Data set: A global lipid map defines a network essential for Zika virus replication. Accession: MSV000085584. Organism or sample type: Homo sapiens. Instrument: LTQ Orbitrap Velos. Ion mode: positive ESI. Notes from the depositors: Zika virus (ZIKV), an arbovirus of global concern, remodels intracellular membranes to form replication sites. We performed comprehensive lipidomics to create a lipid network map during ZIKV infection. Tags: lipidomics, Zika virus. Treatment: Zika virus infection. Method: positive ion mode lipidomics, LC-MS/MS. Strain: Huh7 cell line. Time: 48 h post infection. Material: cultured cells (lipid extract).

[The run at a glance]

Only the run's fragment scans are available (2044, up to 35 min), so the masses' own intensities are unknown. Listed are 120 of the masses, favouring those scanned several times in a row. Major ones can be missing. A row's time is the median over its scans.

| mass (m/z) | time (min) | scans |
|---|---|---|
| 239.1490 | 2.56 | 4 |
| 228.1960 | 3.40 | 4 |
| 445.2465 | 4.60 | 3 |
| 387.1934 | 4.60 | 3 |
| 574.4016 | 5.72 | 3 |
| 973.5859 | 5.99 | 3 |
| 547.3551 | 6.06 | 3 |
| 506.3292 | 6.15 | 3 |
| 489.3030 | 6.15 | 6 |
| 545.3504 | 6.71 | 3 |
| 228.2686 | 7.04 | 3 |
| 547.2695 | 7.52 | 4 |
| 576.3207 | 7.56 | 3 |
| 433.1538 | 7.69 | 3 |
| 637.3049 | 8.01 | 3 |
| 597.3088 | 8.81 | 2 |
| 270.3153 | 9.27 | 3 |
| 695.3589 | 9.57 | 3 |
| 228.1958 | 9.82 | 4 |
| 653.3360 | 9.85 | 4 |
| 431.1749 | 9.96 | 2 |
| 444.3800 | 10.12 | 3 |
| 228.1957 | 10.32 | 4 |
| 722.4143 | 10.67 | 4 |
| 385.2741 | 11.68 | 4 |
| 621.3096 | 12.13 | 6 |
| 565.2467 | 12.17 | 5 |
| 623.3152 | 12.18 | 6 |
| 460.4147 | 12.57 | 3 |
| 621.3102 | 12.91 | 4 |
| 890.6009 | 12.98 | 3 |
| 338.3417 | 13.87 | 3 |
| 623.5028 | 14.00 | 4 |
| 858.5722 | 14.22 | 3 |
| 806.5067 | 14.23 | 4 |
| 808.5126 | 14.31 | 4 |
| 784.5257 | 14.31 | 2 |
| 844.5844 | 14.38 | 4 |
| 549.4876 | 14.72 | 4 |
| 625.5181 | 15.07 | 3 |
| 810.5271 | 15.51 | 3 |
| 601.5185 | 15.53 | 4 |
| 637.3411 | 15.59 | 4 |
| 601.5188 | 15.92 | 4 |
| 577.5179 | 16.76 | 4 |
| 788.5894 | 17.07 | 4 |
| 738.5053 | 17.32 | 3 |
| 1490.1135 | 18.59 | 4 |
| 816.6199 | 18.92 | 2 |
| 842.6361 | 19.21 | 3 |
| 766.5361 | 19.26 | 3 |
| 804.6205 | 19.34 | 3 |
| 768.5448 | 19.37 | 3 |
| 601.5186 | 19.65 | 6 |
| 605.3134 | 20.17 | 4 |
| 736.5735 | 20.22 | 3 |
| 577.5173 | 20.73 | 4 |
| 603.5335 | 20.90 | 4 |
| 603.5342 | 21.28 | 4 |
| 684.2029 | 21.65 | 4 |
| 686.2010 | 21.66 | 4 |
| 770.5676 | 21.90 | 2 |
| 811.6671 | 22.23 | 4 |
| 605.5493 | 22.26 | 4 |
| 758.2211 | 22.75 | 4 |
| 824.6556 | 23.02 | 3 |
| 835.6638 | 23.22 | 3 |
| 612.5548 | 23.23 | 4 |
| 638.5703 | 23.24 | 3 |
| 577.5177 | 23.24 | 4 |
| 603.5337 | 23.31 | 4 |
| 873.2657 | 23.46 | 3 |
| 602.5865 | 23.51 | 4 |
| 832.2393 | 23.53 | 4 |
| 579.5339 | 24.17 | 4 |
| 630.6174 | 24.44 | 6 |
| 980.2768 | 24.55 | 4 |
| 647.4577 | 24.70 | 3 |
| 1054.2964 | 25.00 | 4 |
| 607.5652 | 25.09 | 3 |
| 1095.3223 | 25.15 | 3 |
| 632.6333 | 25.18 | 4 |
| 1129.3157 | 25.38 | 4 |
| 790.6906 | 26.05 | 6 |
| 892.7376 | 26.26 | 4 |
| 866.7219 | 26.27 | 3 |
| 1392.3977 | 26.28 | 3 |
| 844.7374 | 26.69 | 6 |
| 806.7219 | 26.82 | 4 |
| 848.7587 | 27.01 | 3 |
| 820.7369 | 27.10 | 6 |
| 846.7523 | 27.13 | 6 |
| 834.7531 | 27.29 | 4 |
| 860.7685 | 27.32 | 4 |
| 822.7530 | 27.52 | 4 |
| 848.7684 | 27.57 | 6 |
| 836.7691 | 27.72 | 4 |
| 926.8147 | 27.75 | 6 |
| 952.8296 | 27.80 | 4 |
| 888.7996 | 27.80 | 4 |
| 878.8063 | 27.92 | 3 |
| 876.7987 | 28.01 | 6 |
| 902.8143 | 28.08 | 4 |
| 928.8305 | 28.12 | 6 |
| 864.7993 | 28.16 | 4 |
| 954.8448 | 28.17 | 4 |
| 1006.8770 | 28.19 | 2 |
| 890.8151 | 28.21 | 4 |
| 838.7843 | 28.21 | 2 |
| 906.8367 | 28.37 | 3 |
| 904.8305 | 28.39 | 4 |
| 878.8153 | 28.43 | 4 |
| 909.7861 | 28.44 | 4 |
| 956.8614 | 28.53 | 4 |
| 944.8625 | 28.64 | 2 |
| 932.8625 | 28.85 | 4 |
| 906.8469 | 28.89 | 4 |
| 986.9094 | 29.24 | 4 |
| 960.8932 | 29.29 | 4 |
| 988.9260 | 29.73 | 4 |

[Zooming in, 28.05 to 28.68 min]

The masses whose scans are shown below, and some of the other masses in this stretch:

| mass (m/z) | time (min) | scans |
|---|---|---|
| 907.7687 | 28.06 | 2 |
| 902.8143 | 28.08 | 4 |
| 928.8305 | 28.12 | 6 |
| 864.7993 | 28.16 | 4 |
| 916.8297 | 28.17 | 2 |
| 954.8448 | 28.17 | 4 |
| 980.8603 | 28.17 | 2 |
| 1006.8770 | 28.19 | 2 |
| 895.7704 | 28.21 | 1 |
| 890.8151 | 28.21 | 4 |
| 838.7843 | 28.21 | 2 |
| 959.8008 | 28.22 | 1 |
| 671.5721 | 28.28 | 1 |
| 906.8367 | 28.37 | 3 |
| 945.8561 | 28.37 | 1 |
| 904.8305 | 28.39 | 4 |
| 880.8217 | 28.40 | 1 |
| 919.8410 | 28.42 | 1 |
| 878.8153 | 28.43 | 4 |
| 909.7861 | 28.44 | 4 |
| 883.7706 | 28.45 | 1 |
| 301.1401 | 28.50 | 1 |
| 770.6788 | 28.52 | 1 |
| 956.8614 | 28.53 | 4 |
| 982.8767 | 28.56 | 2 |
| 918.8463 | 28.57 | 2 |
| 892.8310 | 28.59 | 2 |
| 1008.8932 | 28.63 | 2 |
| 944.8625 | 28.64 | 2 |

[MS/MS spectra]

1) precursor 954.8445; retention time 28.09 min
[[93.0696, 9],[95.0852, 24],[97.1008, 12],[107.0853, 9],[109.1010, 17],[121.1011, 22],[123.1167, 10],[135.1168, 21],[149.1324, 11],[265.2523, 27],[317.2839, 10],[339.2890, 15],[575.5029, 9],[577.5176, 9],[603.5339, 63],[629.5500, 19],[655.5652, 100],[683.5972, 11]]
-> triacylglycerol; TG 58:5; C61H108O6; [M+NH4]+.
Peak assignments: 683.5972 C45H79O4+; 655.5652 C43H75O4+; 629.5500 C41H73O4+; 603.5339 C39H71O4+; 577.5176 C37H69O4+; 575.5029 C37H67O4+; 339.2890 C21H39O3+; 317.2839 C22H37O+; 265.2523 C18H33O+; 149.1324 C11H17+; 135.1168 C10H15+; 123.1167 C9H15+; 121.1011 C9H13+; 109.1010 C8H13+; 107.0853 C8H11+; 97.1008 C7H13+; 95.0852 C7H11+; 93.0696 C7H9+

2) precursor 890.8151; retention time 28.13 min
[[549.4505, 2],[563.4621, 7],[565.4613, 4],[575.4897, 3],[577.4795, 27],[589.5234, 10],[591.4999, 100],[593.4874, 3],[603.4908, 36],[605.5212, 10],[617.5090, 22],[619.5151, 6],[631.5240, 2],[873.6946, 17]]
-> Ion formula probably C56H108NO6+.

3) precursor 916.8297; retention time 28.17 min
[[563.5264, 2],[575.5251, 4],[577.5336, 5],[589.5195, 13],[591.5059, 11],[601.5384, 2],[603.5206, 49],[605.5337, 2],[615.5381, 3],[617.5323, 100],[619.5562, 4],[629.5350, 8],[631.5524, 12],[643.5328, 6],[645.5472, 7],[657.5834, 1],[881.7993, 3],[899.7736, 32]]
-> Ion formula probably C58H110NO6+.

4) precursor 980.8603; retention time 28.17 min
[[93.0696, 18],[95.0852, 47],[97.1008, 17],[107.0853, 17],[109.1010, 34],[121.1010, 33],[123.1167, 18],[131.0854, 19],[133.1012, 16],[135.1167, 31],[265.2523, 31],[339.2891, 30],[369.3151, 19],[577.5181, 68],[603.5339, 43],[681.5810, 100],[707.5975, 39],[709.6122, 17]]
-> [M+NH4]+ of TG 60:6, C63H110O6 (rule-based lipid annotation).
Peak assignments: 709.6122 C47H81O4+; 707.5975 C47H79O4+; 681.5810 C45H77O4+; 603.5339 C39H71O4+; 577.5181 C37H69O4+; 369.3151 C26H41O+; 339.2891 C21H39O3+; 265.2523 C18H33O+; 135.1167 C10H15+; 133.1012 C10H13+; 131.0854 C10H11+; 123.1167 C9H15+; 121.1010 C9H13+; 109.1010 C8H13+; 107.0853 C8H11+; 97.1008 C7H13+; 95.0852 C7H11+; 93.0696 C7H9+

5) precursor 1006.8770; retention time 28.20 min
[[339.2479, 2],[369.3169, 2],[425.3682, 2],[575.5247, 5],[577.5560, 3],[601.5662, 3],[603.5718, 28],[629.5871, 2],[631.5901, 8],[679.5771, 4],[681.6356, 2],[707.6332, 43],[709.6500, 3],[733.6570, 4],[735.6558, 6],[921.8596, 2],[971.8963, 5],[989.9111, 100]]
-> Ion formula probably C65H116NO6+. Some main peaks are unassigned, so the spectrum may be mixed.

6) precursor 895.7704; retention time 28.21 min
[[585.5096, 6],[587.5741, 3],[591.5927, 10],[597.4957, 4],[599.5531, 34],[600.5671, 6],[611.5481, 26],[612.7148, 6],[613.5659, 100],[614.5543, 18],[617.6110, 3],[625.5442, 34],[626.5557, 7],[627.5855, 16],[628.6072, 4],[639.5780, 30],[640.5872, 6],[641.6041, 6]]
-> Composition C56H104NaO6+; not identified further. This scan alone may not settle the call.

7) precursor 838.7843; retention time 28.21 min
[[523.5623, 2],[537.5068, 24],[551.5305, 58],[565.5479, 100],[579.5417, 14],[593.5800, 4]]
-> Ion formula probably C52H104NO6+. This scan alone may not settle the call.

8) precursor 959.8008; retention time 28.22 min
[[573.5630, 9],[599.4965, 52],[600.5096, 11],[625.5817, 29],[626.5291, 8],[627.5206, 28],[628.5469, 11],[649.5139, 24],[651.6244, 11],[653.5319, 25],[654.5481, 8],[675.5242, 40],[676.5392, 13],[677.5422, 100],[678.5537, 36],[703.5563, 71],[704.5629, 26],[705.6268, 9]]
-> Comes out with scan 1, and together they fit one molecule, C61H108O6, as [M+NH4]+ there and [M+Na]+ here. The ion is then C61H108NaO6+.

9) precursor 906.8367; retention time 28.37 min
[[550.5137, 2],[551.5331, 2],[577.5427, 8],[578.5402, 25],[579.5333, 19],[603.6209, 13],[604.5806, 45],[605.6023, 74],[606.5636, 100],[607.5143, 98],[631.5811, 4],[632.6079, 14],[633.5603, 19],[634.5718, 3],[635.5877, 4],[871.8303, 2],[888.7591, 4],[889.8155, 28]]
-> Composition C57H110NO6+; not identified further. What was isolated is the M+2 isotope of that ion.

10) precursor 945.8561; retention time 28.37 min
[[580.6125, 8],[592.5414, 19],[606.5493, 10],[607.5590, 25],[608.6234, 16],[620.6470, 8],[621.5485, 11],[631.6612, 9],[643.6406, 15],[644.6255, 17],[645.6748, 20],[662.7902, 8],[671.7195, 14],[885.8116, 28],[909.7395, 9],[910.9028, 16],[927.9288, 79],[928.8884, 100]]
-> Ion formula probably C59H113N2O6+. Another ion of the same compound would help confirm this.

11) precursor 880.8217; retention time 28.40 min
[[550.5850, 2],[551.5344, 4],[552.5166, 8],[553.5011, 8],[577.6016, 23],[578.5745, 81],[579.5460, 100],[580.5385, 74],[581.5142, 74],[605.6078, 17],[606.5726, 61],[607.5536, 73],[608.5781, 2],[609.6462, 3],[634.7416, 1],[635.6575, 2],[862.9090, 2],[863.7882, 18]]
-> Composition C55H108NO6+; not identified further. What was isolated is the M+2 isotope of that ion.

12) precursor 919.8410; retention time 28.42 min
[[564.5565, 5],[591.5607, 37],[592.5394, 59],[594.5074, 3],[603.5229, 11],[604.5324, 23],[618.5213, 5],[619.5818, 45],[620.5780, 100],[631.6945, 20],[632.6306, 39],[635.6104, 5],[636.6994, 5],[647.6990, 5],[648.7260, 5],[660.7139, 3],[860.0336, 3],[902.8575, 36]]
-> Composition C57H111N2O6+; not identified further. Another ion of the same compound would help confirm this.

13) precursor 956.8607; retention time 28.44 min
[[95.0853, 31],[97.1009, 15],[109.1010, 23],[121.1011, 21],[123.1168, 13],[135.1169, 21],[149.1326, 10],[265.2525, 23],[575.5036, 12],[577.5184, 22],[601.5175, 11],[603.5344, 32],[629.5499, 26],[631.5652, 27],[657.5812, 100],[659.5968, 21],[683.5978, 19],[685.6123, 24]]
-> triacylglycerol; TG 58:4; C61H110O6; [M+NH4]+.
Peak assignments: 685.6123 C45H81O4+; 683.5978 C45H79O4+; 659.5968 C43H79O4+; 657.5812 C43H77O4+; 631.5652 C41H75O4+; 629.5499 C41H73O4+; 603.5344 C39H71O4+; 601.5175 C39H69O4+; 577.5184 C37H69O4+; 575.5036 C37H67O4+; 265.2525 C18H33O+; 149.1326 C11H17+; 135.1169 C10H15+; 123.1168 C9H15+; 121.1011 C9H13+; 109.1010 C8H13+; 97.1009 C7H13+; 95.0853 C7H11+

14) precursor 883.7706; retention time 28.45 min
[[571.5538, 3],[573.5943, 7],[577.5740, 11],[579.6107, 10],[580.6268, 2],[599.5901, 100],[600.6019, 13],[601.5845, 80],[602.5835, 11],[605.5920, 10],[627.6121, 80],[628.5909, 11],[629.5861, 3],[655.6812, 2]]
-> Ion formula probably C55H104NaO6+. This scan alone may not settle the call.

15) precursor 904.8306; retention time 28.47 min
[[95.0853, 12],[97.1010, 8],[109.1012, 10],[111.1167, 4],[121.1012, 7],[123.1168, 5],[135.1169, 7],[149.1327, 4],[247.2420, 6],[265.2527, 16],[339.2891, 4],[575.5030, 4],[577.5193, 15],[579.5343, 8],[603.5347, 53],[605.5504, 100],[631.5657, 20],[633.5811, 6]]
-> triacylglycerol; TG 54:2; C57H106O6; [M+NH4]+.
Peak assignments: 633.5811 C41H77O4+; 631.5657 C41H75O4+; 605.5504 C39H73O4+; 603.5347 C39H71O4+; 579.5343 C37H71O4+; 577.5193 C37H69O4+; 265.2527 C18H33O+; 247.2420 C18H31+; 149.1327 C11H17+; 135.1169 C10H15+; 123.1168 C9H15+; 121.1012 C9H13+; 111.1167 C8H15+; 109.1012 C8H13+; 97.1010 C7H13+; 95.0853 C7H11+

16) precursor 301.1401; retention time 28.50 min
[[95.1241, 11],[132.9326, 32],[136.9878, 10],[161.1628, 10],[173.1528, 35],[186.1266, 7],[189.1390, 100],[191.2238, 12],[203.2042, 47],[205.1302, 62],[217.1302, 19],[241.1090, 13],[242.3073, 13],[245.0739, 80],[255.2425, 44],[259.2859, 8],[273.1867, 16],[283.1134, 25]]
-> Ion formula probably C16H22NaO4+. This scan alone may not settle the call.

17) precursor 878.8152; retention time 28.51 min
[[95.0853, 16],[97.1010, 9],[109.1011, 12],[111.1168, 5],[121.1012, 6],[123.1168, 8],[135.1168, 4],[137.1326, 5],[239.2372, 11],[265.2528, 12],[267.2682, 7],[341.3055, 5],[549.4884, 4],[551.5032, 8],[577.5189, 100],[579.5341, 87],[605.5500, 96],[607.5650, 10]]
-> Level 3: TG 52:1 | C55H104O6 | [M+NH4]+. Sum composition; the individual chains are not resolved.
Peak assignments: 607.5650 C39H75O4+; 605.5500 C39H73O4+; 579.5341 C37H71O4+; 577.5189 C37H69O4+; 551.5032 C35H67O4+; 549.4884 C35H65O4+; 341.3055 C21H41O3+; 267.2682 C18H35O+; 265.2528 C18H33O+; 239.2372 C16H31O+; 137.1326 C10H17+; 135.1168 C10H15+; 123.1168 C9H15+; 121.1012 C9H13+; 111.1168 C8H15+; 109.1011 C8H13+; 97.1010 C7H13+; 95.0853 C7H11+

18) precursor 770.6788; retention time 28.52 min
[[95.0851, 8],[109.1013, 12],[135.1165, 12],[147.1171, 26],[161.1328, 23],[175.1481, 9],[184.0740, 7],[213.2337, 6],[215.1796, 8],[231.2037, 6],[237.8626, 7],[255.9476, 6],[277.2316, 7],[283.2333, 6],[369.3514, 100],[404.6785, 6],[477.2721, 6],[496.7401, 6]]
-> Composition C53H88NO2+; not identified further.
Structure candidates for C53H84O2 [M+NH4]+, most likely first: CCC=CCC=CCC=CCC=CCC=CCC=CCCCCC(=O)OC1CCC2(C)C(=CCC3C2CCC2(C)C(C(C)CCC(CC)C(C)C)CCC32)C1 8%; none of these 92%
Peak assignments: 369.3514 C27H45+; 215.1796 C16H23+; 175.1481 C13H19+; 161.1328 C12H17+; 147.1171 C11H15+; 135.1165 C10H15+; 109.1013 C8H13+; 95.0851 C7H11+

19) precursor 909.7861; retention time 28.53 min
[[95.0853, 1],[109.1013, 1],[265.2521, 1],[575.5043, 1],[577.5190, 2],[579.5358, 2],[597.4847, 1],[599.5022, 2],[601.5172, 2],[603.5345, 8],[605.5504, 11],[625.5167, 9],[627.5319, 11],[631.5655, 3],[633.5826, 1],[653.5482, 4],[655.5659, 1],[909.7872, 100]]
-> Appears at about the same time as scan 15, and together they fit one molecule, C57H106O6, as [M+NH4]+ there and [M+Na]+ here. So this ion is probably C57H106NaO6+.
Peak assignments: 909.7872 C57H106NaO6+ (precursor); 653.5482 C41H74NaO4+; 633.5826 C41H77O4+; 625.5167 C39H70NaO4+; 597.4847 C37H66NaO4+; 579.5358 C37H71O4+; 575.5043 C37H67O4+; 265.2521 C18H33O+; 109.1013 C8H13+; 95.0853 C7H11+

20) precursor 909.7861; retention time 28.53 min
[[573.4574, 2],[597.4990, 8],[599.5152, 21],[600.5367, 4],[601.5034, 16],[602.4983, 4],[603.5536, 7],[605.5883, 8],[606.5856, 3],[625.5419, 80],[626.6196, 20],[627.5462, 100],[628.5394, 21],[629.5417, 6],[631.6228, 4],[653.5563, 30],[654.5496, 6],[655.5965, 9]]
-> Comes out with scan 15, and the two masses fit one molecule, C57H106O6, as [M+NH4]+ there and [M+Na]+ here. So this ion is probably C57H106NaO6+.

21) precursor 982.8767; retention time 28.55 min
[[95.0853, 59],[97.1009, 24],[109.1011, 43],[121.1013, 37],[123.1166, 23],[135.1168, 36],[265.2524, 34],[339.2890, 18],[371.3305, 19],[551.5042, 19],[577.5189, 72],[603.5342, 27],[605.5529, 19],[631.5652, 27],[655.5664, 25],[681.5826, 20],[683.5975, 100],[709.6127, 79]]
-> Level 3: TG 60:5 | C63H112O6 | [M+NH4]+.
Peak assignments: 709.6127 C47H81O4+; 683.5975 C45H79O4+; 681.5826 C45H77O4+; 655.5664 C43H75O4+; 631.5652 C41H75O4+; 603.5342 C39H71O4+; 577.5189 C37H69O4+; 551.5042 C35H67O4+; 371.3305 C26H43O+; 339.2890 C21H39O3+; 265.2524 C18H33O+; 135.1168 C10H15+; 123.1166 C9H15+; 121.1013 C9H13+; 109.1011 C8H13+; 97.1009 C7H13+; 95.0853 C7H11+

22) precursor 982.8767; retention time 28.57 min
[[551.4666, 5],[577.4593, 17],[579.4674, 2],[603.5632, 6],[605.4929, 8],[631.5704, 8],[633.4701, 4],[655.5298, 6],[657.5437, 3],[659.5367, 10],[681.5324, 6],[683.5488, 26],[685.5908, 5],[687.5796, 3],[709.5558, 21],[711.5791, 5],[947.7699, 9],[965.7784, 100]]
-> Ion formula probably C63H116NO6+. Some main peaks are unassigned, so the spectrum may be mixed.

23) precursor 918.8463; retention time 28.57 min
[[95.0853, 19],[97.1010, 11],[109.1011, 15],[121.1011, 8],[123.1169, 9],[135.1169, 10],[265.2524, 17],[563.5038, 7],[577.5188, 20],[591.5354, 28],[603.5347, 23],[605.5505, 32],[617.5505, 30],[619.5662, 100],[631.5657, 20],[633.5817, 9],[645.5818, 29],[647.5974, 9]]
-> Level 3: TG 55:2 | C58H108O6 | [M+NH4]+.
Peak assignments: 647.5974 C42H79O4+; 645.5818 C42H77O4+; 633.5817 C41H77O4+; 631.5657 C41H75O4+; 619.5662 C40H75O4+; 617.5505 C40H73O4+; 605.5505 C39H73O4+; 603.5347 C39H71O4+; 591.5354 C38H71O4+; 577.5188 C37H69O4+; 563.5038 C36H67O4+; 265.2524 C18H33O+; 135.1169 C10H15+; 123.1169 C9H15+; 121.1011 C9H13+; 109.1011 C8H13+; 97.1010 C7H13+; 95.0853 C7H11+

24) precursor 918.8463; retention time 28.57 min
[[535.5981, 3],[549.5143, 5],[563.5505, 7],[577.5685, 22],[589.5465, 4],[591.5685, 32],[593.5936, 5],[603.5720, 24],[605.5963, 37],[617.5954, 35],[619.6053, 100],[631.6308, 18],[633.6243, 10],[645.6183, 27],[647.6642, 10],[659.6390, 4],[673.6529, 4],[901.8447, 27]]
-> Ion formula probably C58H112NO6+.

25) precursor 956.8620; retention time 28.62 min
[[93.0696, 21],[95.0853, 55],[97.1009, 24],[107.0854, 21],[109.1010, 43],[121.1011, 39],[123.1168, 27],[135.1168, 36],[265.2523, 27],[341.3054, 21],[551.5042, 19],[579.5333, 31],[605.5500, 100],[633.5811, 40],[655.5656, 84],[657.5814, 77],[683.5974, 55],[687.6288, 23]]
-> [M+NH4]+ of TG 58:4, C61H110O6 (rule-based lipid annotation).
Peak assignments: 687.6288 C45H83O4+; 683.5974 C45H79O4+; 657.5814 C43H77O4+; 655.5656 C43H75O4+; 633.5811 C41H77O4+; 605.5500 C39H73O4+; 579.5333 C37H71O4+; 551.5042 C35H67O4+; 341.3054 C21H41O3+; 265.2523 C18H33O+; 135.1168 C10H15+; 123.1168 C9H15+; 121.1011 C9H13+; 109.1010 C8H13+; 107.0854 C8H11+; 97.1009 C7H13+; 95.0853 C7H11+; 93.0696 C7H9+

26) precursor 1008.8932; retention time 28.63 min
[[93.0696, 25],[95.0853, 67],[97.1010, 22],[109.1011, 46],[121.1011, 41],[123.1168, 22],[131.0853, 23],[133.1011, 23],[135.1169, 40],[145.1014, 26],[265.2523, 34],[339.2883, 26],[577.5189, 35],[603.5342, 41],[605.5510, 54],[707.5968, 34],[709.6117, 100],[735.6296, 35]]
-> Lipid: TG 62:6 (C65H114O6, [M+NH4]+).
Peak assignments: 735.6296 C49H83O4+; 709.6117 C47H81O4+; 707.5968 C47H79O4+; 605.5510 C39H73O4+; 603.5342 C39H71O4+; 577.5189 C37H69O4+; 339.2883 C21H39O3+; 265.2523 C18H33O+; 145.1014 C11H13+; 135.1169 C10H15+; 133.1011 C10H13+; 131.0853 C10H11+; 123.1168 C9H15+; 121.1011 C9H13+; 109.1011 C8H13+; 97.1010 C7H13+; 95.0853 C7H11+; 93.0696 C7H9+

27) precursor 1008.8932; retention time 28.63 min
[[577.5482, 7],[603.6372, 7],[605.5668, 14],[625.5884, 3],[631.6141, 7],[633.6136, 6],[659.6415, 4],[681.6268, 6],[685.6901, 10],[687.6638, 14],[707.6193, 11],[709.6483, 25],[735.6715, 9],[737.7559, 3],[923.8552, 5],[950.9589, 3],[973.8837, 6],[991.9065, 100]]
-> Ion formula probably C65H118NO6+. Some main peaks are unassigned, so the spectrum may be mixed.

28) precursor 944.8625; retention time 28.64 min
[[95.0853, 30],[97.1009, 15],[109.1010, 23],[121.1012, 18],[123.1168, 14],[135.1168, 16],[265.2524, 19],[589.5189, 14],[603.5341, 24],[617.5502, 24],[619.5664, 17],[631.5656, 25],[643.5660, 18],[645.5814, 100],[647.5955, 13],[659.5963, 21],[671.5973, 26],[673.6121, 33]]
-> [M+NH4]+ of TG 57:3, C60H110O6 (rule-based lipid annotation).
Peak assignments: 673.6121 C44H81O4+; 671.5973 C44H79O4+; 659.5963 C43H79O4+; 647.5955 C42H79O4+; 645.5814 C42H77O4+; 643.5660 C42H75O4+; 631.5656 C41H75O4+; 619.5664 C40H75O4+; 617.5502 C40H73O4+; 603.5341 C39H71O4+; 589.5189 C38H69O4+; 265.2524 C18H33O+; 135.1168 C10H15+; 123.1168 C9H15+; 121.1012 C9H13+; 109.1010 C8H13+; 97.1009 C7H13+; 95.0853 C7H11+

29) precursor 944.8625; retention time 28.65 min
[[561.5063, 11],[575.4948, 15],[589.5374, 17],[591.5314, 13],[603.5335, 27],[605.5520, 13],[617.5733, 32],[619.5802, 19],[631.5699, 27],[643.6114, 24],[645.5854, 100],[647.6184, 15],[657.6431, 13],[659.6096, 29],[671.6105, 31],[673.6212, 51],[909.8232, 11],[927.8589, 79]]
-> Composition C60H114NO6+; not identified further. Class: Glycerolipids.
Peak assignments: 927.8589 C60H113NO5+•; 909.8232 C60H109O5+ loss of H2O + NH3; 657.6431 C44H83NO2+•; 617.5733 C37H77O6+; 605.5520 C39H73O4+; 603.5335 C39H71O4+; 589.5374 C35H73O6+; 561.5063 C33H69O6+

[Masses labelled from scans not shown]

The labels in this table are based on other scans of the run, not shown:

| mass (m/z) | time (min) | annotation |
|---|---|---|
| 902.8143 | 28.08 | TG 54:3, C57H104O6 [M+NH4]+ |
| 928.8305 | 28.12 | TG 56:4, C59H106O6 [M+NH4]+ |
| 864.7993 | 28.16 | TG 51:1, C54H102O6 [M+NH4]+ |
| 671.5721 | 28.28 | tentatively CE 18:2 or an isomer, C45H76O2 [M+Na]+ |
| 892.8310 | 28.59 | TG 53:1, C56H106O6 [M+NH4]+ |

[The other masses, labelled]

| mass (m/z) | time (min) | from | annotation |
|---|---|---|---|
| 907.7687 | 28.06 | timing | probably [M+Na]+ of the molecule that gives 902.8143 (TG 54:3) |
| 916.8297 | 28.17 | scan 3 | tentatively C58H110NO6+ |
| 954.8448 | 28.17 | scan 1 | TG 58:5, C61H108O6 [M+NH4]+ |
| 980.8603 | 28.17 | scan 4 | TG 60:6, C63H110O6 [M+NH4]+ |
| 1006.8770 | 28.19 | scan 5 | tentatively C65H116NO6+ (the spectrum may be mixed) |
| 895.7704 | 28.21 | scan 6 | probably C56H104NaO6+ |
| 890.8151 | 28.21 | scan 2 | tentatively C56H108NO6+ |
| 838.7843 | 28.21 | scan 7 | tentatively C52H104NO6+ |
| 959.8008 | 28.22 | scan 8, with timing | probably [M+Na]+ of the molecule that gives 954.8448 (TG 58:5) |
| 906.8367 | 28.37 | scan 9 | perhaps an isotope peak of C57H110NO6+ |
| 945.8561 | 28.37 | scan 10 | tentatively C59H113N2O6+ |
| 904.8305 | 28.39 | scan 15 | TG 54:2, C57H106O6 [M+NH4]+ |
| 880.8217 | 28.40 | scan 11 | perhaps an isotope peak of C55H108NO6+ |
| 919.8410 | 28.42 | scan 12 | probably C57H111N2O6+ |
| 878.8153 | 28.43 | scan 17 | TG 52:1, C55H104O6 [M+NH4]+ |
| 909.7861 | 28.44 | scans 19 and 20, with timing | probably [M+Na]+ of the molecule that gives 904.8305 (TG 54:2) |
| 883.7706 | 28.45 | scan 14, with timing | probably [M+Na]+ of the molecule that gives 878.8153 (TG 52:1) |
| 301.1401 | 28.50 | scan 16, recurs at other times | tentatively C16H22NaO4+ (perhaps background, or a peak's tail) |
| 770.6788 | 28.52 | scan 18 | C53H88NO2+ |
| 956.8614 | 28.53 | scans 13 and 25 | TG 58:4, C61H110O6 [M+NH4]+ |
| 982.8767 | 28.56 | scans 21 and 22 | TG 60:5, C63H112O6 [M+NH4]+ |
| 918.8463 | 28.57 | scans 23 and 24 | TG 55:2, C58H108O6 [M+NH4]+ |
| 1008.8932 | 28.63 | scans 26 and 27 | TG 62:6, C65H114O6 [M+NH4]+ |
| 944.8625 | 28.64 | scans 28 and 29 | TG 57:3, C60H110O6 [M+NH4]+ |

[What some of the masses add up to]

- At 28.08 min, 2 masses probably come from one molecule, TG 54:3 (C57H104O6): 902.8143 [M+NH4]+ and 907.7687 [M+Na]+.
- At 28.17 min, 2 masses probably come from one molecule, TG 58:5 (C61H108O6): 954.8448 [M+NH4]+ and 959.8008 [M+Na]+.
- At 28.39 min, 2 masses probably come from one molecule, TG 54:2 (C57H106O6): 904.8305 [M+NH4]+ and 909.7861 [M+Na]+.
- At 28.43 min, 2 masses probably come from one molecule, TG 52:1 (C55H104O6): 878.8153 [M+NH4]+ and 883.7706 [M+Na]+.